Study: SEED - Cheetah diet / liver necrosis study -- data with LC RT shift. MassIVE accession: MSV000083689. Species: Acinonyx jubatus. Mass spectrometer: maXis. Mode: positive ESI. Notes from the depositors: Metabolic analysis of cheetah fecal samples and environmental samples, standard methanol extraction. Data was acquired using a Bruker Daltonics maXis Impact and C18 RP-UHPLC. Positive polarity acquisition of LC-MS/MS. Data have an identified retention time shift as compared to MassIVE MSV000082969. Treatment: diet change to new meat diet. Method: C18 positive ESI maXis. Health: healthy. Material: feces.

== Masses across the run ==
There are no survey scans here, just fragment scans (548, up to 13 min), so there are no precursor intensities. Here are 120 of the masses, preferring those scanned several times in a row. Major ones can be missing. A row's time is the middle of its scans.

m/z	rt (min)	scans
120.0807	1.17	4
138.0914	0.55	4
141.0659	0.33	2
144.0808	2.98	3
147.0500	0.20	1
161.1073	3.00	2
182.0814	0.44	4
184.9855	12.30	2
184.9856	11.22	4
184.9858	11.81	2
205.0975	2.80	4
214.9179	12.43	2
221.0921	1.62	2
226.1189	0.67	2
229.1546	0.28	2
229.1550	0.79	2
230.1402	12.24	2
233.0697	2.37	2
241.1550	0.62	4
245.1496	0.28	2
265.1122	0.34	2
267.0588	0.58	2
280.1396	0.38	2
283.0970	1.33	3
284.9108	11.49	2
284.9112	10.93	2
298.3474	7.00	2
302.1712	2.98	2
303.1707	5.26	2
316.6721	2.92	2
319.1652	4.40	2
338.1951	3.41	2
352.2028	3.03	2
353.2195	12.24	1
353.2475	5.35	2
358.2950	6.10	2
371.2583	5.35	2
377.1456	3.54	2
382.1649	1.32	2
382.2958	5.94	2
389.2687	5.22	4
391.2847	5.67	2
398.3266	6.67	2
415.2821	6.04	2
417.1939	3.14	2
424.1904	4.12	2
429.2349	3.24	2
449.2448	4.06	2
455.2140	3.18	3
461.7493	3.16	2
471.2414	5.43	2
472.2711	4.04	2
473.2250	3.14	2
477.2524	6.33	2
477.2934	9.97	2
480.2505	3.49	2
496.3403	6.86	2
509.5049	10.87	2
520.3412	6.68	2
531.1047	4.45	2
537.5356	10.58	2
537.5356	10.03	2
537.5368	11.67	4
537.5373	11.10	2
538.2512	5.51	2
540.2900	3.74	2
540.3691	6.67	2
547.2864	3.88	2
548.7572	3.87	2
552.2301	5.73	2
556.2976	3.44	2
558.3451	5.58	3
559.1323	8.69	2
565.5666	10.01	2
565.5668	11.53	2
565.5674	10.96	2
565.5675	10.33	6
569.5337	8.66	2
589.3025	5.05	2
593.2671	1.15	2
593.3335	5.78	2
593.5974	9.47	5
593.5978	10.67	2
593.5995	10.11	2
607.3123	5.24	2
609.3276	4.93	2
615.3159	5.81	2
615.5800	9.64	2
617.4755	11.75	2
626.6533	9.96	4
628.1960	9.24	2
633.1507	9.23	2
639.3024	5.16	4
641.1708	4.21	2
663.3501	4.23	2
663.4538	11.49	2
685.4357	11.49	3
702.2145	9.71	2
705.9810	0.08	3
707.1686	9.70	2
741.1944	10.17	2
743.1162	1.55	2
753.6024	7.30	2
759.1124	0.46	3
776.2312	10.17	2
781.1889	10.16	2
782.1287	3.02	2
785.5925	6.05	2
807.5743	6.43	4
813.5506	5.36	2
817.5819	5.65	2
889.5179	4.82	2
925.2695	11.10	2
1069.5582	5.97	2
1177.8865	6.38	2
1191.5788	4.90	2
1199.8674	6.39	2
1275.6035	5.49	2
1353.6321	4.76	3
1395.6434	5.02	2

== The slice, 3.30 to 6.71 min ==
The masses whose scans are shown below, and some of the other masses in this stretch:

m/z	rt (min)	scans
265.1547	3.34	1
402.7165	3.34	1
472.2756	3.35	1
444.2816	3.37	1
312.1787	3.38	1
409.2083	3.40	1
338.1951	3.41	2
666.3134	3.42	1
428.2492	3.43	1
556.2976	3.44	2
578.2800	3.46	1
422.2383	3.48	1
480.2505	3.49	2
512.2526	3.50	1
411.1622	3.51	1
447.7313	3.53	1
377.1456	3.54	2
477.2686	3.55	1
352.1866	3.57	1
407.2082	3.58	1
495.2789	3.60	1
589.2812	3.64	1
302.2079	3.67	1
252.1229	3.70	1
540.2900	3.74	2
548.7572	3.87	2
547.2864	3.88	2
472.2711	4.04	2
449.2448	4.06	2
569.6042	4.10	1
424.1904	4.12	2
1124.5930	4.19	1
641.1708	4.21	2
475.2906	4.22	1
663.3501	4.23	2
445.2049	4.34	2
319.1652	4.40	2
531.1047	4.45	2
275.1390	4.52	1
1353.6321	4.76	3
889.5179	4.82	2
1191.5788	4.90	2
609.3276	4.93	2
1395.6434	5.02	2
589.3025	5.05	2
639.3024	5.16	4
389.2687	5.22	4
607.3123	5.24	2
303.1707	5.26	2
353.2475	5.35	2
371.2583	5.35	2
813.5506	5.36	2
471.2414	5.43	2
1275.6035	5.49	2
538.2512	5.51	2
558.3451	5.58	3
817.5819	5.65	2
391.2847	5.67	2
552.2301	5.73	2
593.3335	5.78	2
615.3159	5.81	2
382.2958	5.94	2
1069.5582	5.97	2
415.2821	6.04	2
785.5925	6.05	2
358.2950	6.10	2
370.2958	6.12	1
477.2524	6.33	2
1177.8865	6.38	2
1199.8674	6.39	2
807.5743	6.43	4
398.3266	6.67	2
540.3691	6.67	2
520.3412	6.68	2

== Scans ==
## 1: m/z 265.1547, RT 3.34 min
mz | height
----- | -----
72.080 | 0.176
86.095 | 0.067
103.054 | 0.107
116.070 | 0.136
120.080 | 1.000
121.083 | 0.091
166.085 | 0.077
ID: C14H21N2O3+; most likely C14H20N2O3 as [M+H]+. No structure assigned.
Peaks:
166.085: C9H12NO2+ (loss of C5H9NO)
120.080: C8H10N+
116.070: C5H10NO2+
103.054: C8H7+
72.080: C4H10N+
Ranked candidates for C14H20N2O3 [M+H]+:
10% Valylphenylalanine, CC(C)C(N)C(=O)NC(Cc1ccccc1)C(=O)O
90% other

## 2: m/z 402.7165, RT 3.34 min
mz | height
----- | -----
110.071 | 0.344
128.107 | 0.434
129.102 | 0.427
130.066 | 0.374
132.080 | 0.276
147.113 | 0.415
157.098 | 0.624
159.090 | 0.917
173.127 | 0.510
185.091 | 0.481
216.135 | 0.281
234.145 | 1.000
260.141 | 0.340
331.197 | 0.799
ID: By mass alone: 128.107 C7H14NO+, 110.071 C5H8N3+. Possible markers: 110.071 (histidine immonium). No confident formula. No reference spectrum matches.

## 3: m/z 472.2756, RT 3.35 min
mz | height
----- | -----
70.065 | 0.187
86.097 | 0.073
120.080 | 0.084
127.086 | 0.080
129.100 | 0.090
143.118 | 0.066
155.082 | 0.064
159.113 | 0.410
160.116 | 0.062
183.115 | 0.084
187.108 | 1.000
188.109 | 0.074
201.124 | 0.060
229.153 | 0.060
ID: Best ion formula, uncertain: C21H38N5O7+.
Peaks:
187.108: C8H15N2O3+
159.113: C7H15N2O2+
155.082: C7H11N2O2+
143.118: C7H15N2O+
127.086: C6H11N2O+
120.080: C8H10N+
86.097: C5H12N+
70.065: C4H8N+

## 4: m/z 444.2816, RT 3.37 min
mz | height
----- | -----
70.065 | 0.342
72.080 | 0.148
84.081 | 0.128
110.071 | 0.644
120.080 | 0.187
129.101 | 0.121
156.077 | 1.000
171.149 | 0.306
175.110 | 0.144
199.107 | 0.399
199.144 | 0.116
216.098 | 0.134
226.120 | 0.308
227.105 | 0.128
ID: C20H38N5O6+; most likely C20H37N5O6 as [M+H]+. No structure assigned. Class: Polypeptides. A better scan would help confirm this.
Peaks:
227.105: C13H13N3O+•
216.098: C8H14N3O4+
199.144: C10H19N2O2+
199.107: C9H15N2O3+
175.110: C10H13N3+•
171.149: C9H19N2O+
156.077: C6H10N3O2+
120.080: C8H10N+
110.071: C5H8N3+
84.081: C5H10N+
72.080: C4H10N+
70.065: C4H8N+
Ranked candidates for C20H37N5O6 [M+H]+:
17% CC(NC(=O)C(NC(=O)C(N)C(C)C)C(C)C)C(=O)NCC(=O)NC(C(=O)O)C(C)C (in silico)
83% other

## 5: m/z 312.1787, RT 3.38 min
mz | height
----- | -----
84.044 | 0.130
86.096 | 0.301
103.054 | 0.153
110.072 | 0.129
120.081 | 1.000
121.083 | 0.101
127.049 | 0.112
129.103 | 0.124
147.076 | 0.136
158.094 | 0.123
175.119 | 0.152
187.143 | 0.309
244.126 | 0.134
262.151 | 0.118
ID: By mass alone: 147.076 C5H11N2O3+, 129.103 C6H13N2O+, 120.081 C8H10N+, 103.054 C8H7+, 86.096 C5H12N+, 84.044 C4H6NO+. Possible markers: 120.081 (phenylalanine immonium), 86.096 (leucine or isoleucine immonium). No confident formula. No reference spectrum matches.

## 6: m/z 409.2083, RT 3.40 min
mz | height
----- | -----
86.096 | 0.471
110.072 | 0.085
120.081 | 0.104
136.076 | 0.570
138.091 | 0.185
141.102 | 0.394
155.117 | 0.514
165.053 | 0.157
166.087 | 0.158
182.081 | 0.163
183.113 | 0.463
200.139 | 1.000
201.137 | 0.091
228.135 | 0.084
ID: Tentatively Asn-Leu-Tyr, CC(C)CC(NC(=O)C(N)CC(N)=O)C(=O)NC(Cc1ccc(O)cc1)C(=O)O or a related isomer (C19H28N4O6, [M+H]+).
Peaks:
228.135: C10H18N3O3+
200.139: C9H18N3O2+
183.113: C9H15N2O2+
182.081: C9H12NO3+
166.087: C9H12NO2+
165.053: C7H7N3O2+•
155.117: C8H15N2O+
141.102: C7H13N2O+
138.091: C8H12NO+
136.076: C8H10NO+
120.081: C8H10N+
110.072: C5H8N3+
86.096: C5H12N+
Ranked candidates for C19H28N4O6 [M+H]+:
42% Asn-Leu-Tyr, CC(C)CC(NC(=O)C(N)CC(N)=O)C(=O)NC(Cc1ccc(O)cc1)C(=O)O
10% Asn-Ile-Tyr, CCC(C)C(NC(=O)C(N)CC(N)=O)C(=O)NC(Cc1ccc(O)cc1)C(=O)O
48% other

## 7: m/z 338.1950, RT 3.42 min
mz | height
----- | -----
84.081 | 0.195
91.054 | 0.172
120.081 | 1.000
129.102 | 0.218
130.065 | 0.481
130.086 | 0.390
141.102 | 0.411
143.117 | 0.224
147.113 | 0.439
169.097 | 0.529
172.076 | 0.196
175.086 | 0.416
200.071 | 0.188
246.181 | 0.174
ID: By mass alone: 147.113 C6H15N2O2+, 130.065 C9H8N+, 120.081 C8H10N+, 91.054 C7H7+, 84.081 C5H10N+. Possible markers: 130.065 (indole methylene), 120.081 (phenylalanine immonium), 91.054 (benzyl or tropylium). No confident formula. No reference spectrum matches.

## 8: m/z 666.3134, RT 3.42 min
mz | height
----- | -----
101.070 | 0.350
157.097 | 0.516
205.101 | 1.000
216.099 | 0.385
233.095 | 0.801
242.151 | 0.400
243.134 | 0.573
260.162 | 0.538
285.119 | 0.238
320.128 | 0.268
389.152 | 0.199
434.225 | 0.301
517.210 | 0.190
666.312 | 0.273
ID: C26H48N7O11S+; most likely C26H47N7O11S as [M+H]+. No structure assigned. Class: Carboxylic acids and derivatives.
Peaks:
666.312: C26H48N7O11S+ (precursor)
434.225: C17H32N5O8+
389.152: C11H25N4O11+
260.162: C12H18N7+
242.151: C11H20N3O3+
216.099: C9H10N7+
157.097: C7H13N2O2+
101.070: C4H9N2O+

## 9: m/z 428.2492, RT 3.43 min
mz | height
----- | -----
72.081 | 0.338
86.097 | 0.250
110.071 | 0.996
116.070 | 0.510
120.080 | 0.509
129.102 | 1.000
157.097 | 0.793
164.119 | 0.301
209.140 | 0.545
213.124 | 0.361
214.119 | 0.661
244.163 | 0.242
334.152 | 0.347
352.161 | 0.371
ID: Best ion formula, uncertain: C19H34N5O6+. A better scan would help confirm this.
Peaks:
334.152: C17H22N2O5+•
214.119: C9H16N3O3+
213.124: C10H17N2O3+
209.140: C10H17N4O+
164.119: C9H14N3+
157.097: C7H13N2O2+
129.102: C6H13N2O+
120.080: C8H10N+
116.070: C5H10NO2+
110.071: C5H8N3+
86.097: C5H12N+
72.081: C4H10N+

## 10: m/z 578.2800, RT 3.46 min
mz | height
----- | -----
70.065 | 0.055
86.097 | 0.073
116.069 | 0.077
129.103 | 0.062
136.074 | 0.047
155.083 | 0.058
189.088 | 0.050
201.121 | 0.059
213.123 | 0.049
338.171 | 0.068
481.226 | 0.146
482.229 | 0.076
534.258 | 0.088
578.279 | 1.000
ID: C27H40N5O9+; most likely C27H39N5O9 as [M+H]+. No structure assigned. A better scan would help confirm this.
Peaks:
578.279: C27H40N5O9+ (precursor)
482.229: C26H32N3O6+
338.171: C16H24N3O5+
213.123: C10H17N2O3+
136.074: C6H8N4+•
129.103: C6H13N2O+
86.097: C5H12N+
70.065: C4H8N+
Ranked candidates for C27H39N5O9 [M+H]+:
9% CC(C)CC(NC(=O)C(Cc1ccccc1)NC(=O)C(N)CC(=O)O)C(=O)N1CCCC1C(=O)NC(CO)C(=O)O (in silico)
6% CCC(C)C(NC(=O)C(Cc1ccccc1)NC(=O)C(N)CC(=O)O)C(=O)N1CCCC1C(=O)NC(CO)C(=O)O (in silico)
85% other

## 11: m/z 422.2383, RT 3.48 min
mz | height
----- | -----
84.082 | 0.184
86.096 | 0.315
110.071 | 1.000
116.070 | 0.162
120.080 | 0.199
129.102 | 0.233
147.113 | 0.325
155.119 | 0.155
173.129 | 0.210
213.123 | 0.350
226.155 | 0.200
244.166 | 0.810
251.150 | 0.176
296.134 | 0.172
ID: By mass alone: 147.113 C6H15N2O2+, 110.071 C5H8N3+, 86.096 C5H12N+. Possible markers: 110.071 (histidine immonium), 86.096 (leucine or isoleucine immonium). No confident formula. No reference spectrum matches.

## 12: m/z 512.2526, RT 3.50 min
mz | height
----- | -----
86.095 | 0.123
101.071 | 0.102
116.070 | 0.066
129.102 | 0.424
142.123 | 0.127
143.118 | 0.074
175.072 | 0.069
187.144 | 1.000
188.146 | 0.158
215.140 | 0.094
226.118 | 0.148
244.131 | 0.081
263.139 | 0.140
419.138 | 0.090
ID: By mass alone: 143.118 C7H15N2O+, 142.123 C8H16NO+, 129.102 C6H13N2O+, 101.071 C4H9N2O+. No confident formula. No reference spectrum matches.

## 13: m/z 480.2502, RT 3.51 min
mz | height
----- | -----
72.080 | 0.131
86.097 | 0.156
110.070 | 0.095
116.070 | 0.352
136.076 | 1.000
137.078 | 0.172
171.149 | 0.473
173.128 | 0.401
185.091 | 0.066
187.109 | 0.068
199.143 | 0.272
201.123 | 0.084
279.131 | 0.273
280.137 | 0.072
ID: By mass alone: 136.076 C8H10NO+, 116.070 C5H10NO2+, 86.097 C5H12N+, 72.080 C4H10N+. Possible markers: 136.076 (tyrosine immonium), 86.097 (leucine or isoleucine immonium). No confident formula. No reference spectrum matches.

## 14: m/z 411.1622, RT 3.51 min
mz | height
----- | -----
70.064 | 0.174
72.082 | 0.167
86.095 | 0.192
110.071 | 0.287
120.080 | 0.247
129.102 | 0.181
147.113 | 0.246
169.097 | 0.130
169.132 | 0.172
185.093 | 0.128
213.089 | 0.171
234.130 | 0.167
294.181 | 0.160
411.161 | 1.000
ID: By mass alone: 147.113 C6H15N2O2+, 129.102 C6H13N2O+, 120.080 C8H10N+, 110.071 C5H8N3+. Possible markers: 120.080 (phenylalanine immonium), 110.071 (histidine immonium). No confident formula. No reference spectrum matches.

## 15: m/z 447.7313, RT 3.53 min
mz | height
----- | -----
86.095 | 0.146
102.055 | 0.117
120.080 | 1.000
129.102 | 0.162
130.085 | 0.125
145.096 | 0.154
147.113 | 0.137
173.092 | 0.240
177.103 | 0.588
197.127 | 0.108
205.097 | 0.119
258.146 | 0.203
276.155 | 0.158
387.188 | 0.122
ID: By mass alone: 173.092 C7H13N2O3+, 147.113 C6H15N2O2+, 129.102 C6H13N2O+, 120.080 C8H10N+, 102.055 C4H8NO2+. Possible markers: 120.080 (phenylalanine immonium). No confident formula. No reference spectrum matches.

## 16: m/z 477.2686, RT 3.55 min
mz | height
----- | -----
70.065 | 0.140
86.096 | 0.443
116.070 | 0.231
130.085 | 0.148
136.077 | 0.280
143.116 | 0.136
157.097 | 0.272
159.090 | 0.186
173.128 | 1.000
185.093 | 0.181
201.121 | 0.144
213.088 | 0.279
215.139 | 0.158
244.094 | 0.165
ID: Best ion formula, uncertain: C24H37N4O6+. A better scan would help confirm this.
Peaks:
244.094: C11H16O6+•
215.139: C10H19N2O3+
213.088: C9H13N2O4+
173.128: C8H17N2O2+
157.097: C7H13N2O2+
136.077: C8H10NO+
116.070: C5H10NO2+
86.096: C5H12N+
70.065: C4H8N+

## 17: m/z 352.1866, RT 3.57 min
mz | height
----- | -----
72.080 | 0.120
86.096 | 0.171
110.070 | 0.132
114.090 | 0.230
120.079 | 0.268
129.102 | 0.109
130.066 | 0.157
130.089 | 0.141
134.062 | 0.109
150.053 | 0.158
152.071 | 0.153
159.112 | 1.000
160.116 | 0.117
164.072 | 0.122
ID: C17H26N3O5+; most likely C17H25N3O5 as [M+H]+. No structure assigned.
Peaks:
159.112: C7H15N2O2+
152.071: C8H10NO2+
129.102: C6H13N2O+
86.096: C5H12N+
72.080: C4H10N+
Ranked candidates for C17H25N3O5 [M+H]+:
16% Ser-Val-Phe, CC(C)C(NC(=O)C(N)CO)C(=O)NC(Cc1ccccc1)C(=O)O
13% CC(C)C(NC(=O)C(O)CN)C(=O)NC(Cc1ccccc1)C(=O)O
71% other

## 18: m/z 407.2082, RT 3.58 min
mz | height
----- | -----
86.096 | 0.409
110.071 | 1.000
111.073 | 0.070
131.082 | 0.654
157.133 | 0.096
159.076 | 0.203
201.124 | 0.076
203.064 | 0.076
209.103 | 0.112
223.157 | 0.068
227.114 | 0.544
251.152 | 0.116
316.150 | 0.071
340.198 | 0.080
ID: Formula candidates: C23H27N4O3+ 0.55. Top candidate: [M+H]+ of C23H26N4O3. If C23H27N4O3+: fragments: 227.114 C9H15N4O3+, 209.103 C9H13N4O2+, 201.124 C9H17N2O3+, 159.076 C6H11N2O3+, 157.133 C8H17N2O+, 131.082 C5H11N2O2+, 110.071 C5H8N3+, 86.096 C5H12N+. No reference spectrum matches.

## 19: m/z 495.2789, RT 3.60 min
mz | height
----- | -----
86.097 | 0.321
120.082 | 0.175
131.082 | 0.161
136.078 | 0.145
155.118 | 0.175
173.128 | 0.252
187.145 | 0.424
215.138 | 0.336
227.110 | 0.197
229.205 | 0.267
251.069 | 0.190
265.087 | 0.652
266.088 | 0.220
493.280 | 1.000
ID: By mass alone: 155.118 C8H15N2O+. No confident formula. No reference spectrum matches.

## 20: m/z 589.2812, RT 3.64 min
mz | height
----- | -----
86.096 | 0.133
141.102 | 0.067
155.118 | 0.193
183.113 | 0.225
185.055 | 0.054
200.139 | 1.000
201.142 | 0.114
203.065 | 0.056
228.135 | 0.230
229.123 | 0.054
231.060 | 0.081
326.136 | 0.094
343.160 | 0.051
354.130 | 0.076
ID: C24H41N6O11+; most likely C24H40N6O11 as [M+H]+. No structure assigned.
Peaks:
354.130: C15H20N3O7+
343.160: C13H27O10+
326.136: C14H20N3O6+
231.060: C8H11N2O6+
229.123: C15H17O2+
228.135: C10H18N3O3+
203.065: C7H11N2O5+
200.139: C9H18N3O2+
185.055: C7H9N2O4+
183.113: C9H15N2O2+
155.118: C8H15N2O+
141.102: C7H13N2O+
86.096: C5H12N+
Ranked candidates for C24H40N6O11 [M+H]+:
6% CCC(C)C(NC(=O)C(N)CC(N)=O)C(=O)NC(CC(=O)O)C(=O)NC(CC(=O)O)C(=O)NC(CC(C)C)C(=O)O (in silico)
4% CC(C)CC(NC(=O)C(CC(=O)O)NC(=O)C(CC(=O)O)NC(=O)C(CC(C)C)NC(=O)C(N)CC(N)=O)C(=O)O (in silico)
90% other

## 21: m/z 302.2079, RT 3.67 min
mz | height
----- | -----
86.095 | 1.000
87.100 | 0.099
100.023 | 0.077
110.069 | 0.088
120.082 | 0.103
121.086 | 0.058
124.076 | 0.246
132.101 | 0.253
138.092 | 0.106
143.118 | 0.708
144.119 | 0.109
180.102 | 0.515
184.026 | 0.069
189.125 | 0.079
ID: Best ion formula, uncertain: C14H28N3O4+. A better scan would help confirm this.

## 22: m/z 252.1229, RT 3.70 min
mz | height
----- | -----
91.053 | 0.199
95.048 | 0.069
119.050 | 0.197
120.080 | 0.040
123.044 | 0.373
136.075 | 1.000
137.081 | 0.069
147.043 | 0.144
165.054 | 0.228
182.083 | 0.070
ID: [M+H]+, C13H17NO4, CCCC(=O)NC(Cc1ccc(O)cc1)C(=O)O, Tyr-C4:0 [level 2].
Peaks:
165.054: C9H9O3+ (piece *C(Cc1ccc(O)cc1)C(=O)O)
147.043: C9H7O2+
136.075: C8H10NO+ tyrosine immonium
123.044: C7H7O2+
119.050: C8H7O+
95.048: C6H7O+ (piece *c1ccc(O)cc1)

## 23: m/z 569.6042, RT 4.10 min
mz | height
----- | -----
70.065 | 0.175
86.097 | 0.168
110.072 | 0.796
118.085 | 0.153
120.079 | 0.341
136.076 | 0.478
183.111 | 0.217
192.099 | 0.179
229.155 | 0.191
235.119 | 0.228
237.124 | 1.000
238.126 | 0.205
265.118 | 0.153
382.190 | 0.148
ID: By mass alone: 136.076 C8H10NO+, 86.097 C5H12N+, 70.065 C4H8N+. Possible markers: 136.076 (tyrosine immonium), 86.097 (leucine or isoleucine immonium), 70.065 (proline immonium). No confident formula. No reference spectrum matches.

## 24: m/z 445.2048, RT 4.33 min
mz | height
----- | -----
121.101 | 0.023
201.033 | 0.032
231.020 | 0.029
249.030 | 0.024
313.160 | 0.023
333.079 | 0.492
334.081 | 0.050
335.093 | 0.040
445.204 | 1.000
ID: Best ion formula, uncertain: C19H34NaO10+.
Peaks:
445.204: C19H34NaO10+ (precursor)
333.079: C11H18NaO10+
121.101: C9H13+
Ranked candidates for C19H34O10 [M+Na]+:
24% 1-Octen-3-yl primeveroside, C=CC(CCCCC)OC1OC(COC2OCC(O)C(O)C2O)C(O)C(O)C1O
76% other

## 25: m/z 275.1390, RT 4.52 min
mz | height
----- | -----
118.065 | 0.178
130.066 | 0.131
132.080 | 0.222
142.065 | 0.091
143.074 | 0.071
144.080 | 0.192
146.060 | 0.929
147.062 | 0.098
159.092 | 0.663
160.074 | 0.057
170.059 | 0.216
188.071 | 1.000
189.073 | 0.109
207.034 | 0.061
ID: C15H19N2O3+; most likely C15H18N2O3 as [M+H]+. No structure assigned.
Peaks:
188.071: C11H10NO2+ (loss of C4H9NO)
170.059: C11H8NO+
159.092: C10H11N2+
146.060: C9H8NO+
144.080: C10H10N+
142.065: C10H8N+
132.080: C9H10N+
130.066: C9H8N+
118.065: C8H8N+
Ranked candidates for C15H18N2O3 [M+H]+:
7% C4:0 N-Acyl Tryptophan, CCCC(=O)NC(Cc1c[nH]c2ccccc12)C(=O)O (in silico)
5% 3-(1H-indol-3-yl)-2-(2-methylpropanamido)propanoic acid, CC(C)C(=O)NC(Cc1c[nH]c2ccccc12)C(=O)O
88% other

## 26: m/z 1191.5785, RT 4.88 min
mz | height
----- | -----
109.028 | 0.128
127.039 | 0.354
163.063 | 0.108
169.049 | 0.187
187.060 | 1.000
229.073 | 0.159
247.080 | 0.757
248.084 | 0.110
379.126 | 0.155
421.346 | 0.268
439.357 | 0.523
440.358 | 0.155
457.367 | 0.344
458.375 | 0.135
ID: C57H91O26+; most likely C57H90O26 as [M+H]+. No structure assigned.
Peaks:
458.375: C30H50O3+•
457.367: C30H49O3+
439.357: C30H47O2+
421.346: C30H45O+
247.080: C10H15O7+
187.060: C8H11O5+
169.049: C8H9O4+
127.039: C6H7O3+
109.028: C6H5O2+

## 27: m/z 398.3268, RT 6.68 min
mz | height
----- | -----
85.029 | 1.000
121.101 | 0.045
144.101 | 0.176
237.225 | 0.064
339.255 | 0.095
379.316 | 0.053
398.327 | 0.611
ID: Fragments are those of a acylcarnitine. Mass fits CAR 16:1, C23H43NO4, as [M+H]+.
Peaks:
398.327: C23H44NO4+ (precursor)
121.101: C9H13+
85.029: C4H5O2+

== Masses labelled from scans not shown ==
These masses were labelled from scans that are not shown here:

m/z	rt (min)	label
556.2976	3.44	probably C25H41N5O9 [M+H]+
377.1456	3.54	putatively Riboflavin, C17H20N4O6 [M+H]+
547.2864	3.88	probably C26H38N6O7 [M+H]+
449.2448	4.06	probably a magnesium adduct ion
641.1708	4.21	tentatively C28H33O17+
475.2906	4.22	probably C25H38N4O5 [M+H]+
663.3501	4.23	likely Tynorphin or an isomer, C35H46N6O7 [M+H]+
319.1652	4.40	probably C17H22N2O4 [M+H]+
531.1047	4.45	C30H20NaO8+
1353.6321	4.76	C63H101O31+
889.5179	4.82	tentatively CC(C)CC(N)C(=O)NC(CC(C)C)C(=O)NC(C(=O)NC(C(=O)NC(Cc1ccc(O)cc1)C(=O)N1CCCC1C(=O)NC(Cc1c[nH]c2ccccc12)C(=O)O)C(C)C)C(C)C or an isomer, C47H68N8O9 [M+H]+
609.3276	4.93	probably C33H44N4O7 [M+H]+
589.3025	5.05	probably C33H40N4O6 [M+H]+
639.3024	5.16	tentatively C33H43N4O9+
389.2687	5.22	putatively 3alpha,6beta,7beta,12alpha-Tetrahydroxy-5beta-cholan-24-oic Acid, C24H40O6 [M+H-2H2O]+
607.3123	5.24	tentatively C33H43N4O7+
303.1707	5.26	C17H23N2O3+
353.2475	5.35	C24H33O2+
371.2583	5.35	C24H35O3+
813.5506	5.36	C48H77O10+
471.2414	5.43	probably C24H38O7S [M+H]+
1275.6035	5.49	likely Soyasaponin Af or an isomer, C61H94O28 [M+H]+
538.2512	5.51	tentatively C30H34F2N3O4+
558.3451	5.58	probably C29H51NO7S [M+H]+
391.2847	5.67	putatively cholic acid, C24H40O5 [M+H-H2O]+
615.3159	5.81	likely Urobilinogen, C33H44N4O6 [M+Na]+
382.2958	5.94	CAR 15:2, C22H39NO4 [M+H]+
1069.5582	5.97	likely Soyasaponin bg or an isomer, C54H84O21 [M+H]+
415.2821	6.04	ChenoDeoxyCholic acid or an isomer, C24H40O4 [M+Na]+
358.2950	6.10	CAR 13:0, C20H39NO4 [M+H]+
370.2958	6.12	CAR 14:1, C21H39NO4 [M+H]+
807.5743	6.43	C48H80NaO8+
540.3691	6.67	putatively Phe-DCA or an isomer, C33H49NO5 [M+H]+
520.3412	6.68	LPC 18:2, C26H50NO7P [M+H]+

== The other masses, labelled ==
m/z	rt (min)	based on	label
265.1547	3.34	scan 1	probably C14H20N2O3 [M+H]+
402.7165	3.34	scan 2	unknown
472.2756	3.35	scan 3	tentatively C21H38N5O7+
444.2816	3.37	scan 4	probably C20H37N5O6 [M+H]+
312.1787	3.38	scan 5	unknown
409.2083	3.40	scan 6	tentatively Asn-Leu-Tyr or an isomer, C19H28N4O6 [M+H]+
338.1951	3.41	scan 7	unknown
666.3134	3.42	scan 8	probably C26H47N7O11S [M+H]+
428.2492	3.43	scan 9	tentatively C19H34N5O6+
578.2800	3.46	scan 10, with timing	probably C27H39N5O9 [M+H]+, though it may just be [M+Na]+ of the molecule that gives 556.2976 (C25H41N5O9)
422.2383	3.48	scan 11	unknown
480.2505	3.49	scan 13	unknown
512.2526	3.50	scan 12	unknown
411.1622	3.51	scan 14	unknown
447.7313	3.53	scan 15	unknown
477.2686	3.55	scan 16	tentatively C24H37N4O6+
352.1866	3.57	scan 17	probably C17H25N3O5 [M+H]+
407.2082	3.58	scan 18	unknown
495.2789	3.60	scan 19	unknown
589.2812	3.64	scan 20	probably C24H40N6O11 [M+H]+
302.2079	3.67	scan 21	tentatively C14H28N3O4+
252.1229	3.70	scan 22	putatively Tyr-C4:0, C13H17NO4 [M+H]+
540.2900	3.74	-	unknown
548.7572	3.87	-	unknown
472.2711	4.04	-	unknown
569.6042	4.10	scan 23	unknown
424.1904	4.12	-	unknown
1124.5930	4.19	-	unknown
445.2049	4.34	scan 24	tentatively C19H34NaO10+
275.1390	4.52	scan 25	probably C15H18N2O3 [M+H]+
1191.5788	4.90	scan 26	probably C57H90O26 [M+H]+
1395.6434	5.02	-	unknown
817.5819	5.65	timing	probably [2M+H]+ of the molecule that gives 391.2847 (putatively cholic acid)
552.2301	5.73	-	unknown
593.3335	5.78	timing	probably [M+H]+ of the molecule that gives 615.3159 (likely Urobilinogen)
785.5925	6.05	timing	probably [2M+H]+ of the molecule that gives 415.2821 (ChenoDeoxyCholic acid or an isomer)
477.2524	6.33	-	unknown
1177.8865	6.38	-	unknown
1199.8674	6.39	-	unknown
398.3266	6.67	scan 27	CAR 16:1, C23H43NO4 [M+H]+

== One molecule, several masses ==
- At 5.67 min, 2 masses probably come from one molecule, putatively cholic acid (C24H40O5): 391.2847 [M+H-H2O]+ and 817.5819 [2M+H]+.
- At 5.81 min, 2 masses probably come from one molecule, likely Urobilinogen (C33H44N4O6): 615.3159 [M+Na]+ and 593.3335 [M+H]+.
- At 6.04 min, 2 masses probably come from one molecule, ChenoDeoxyCholic acid or an isomer (C24H40O4): 415.2821 [M+Na]+ and 785.5925 [2M+H]+.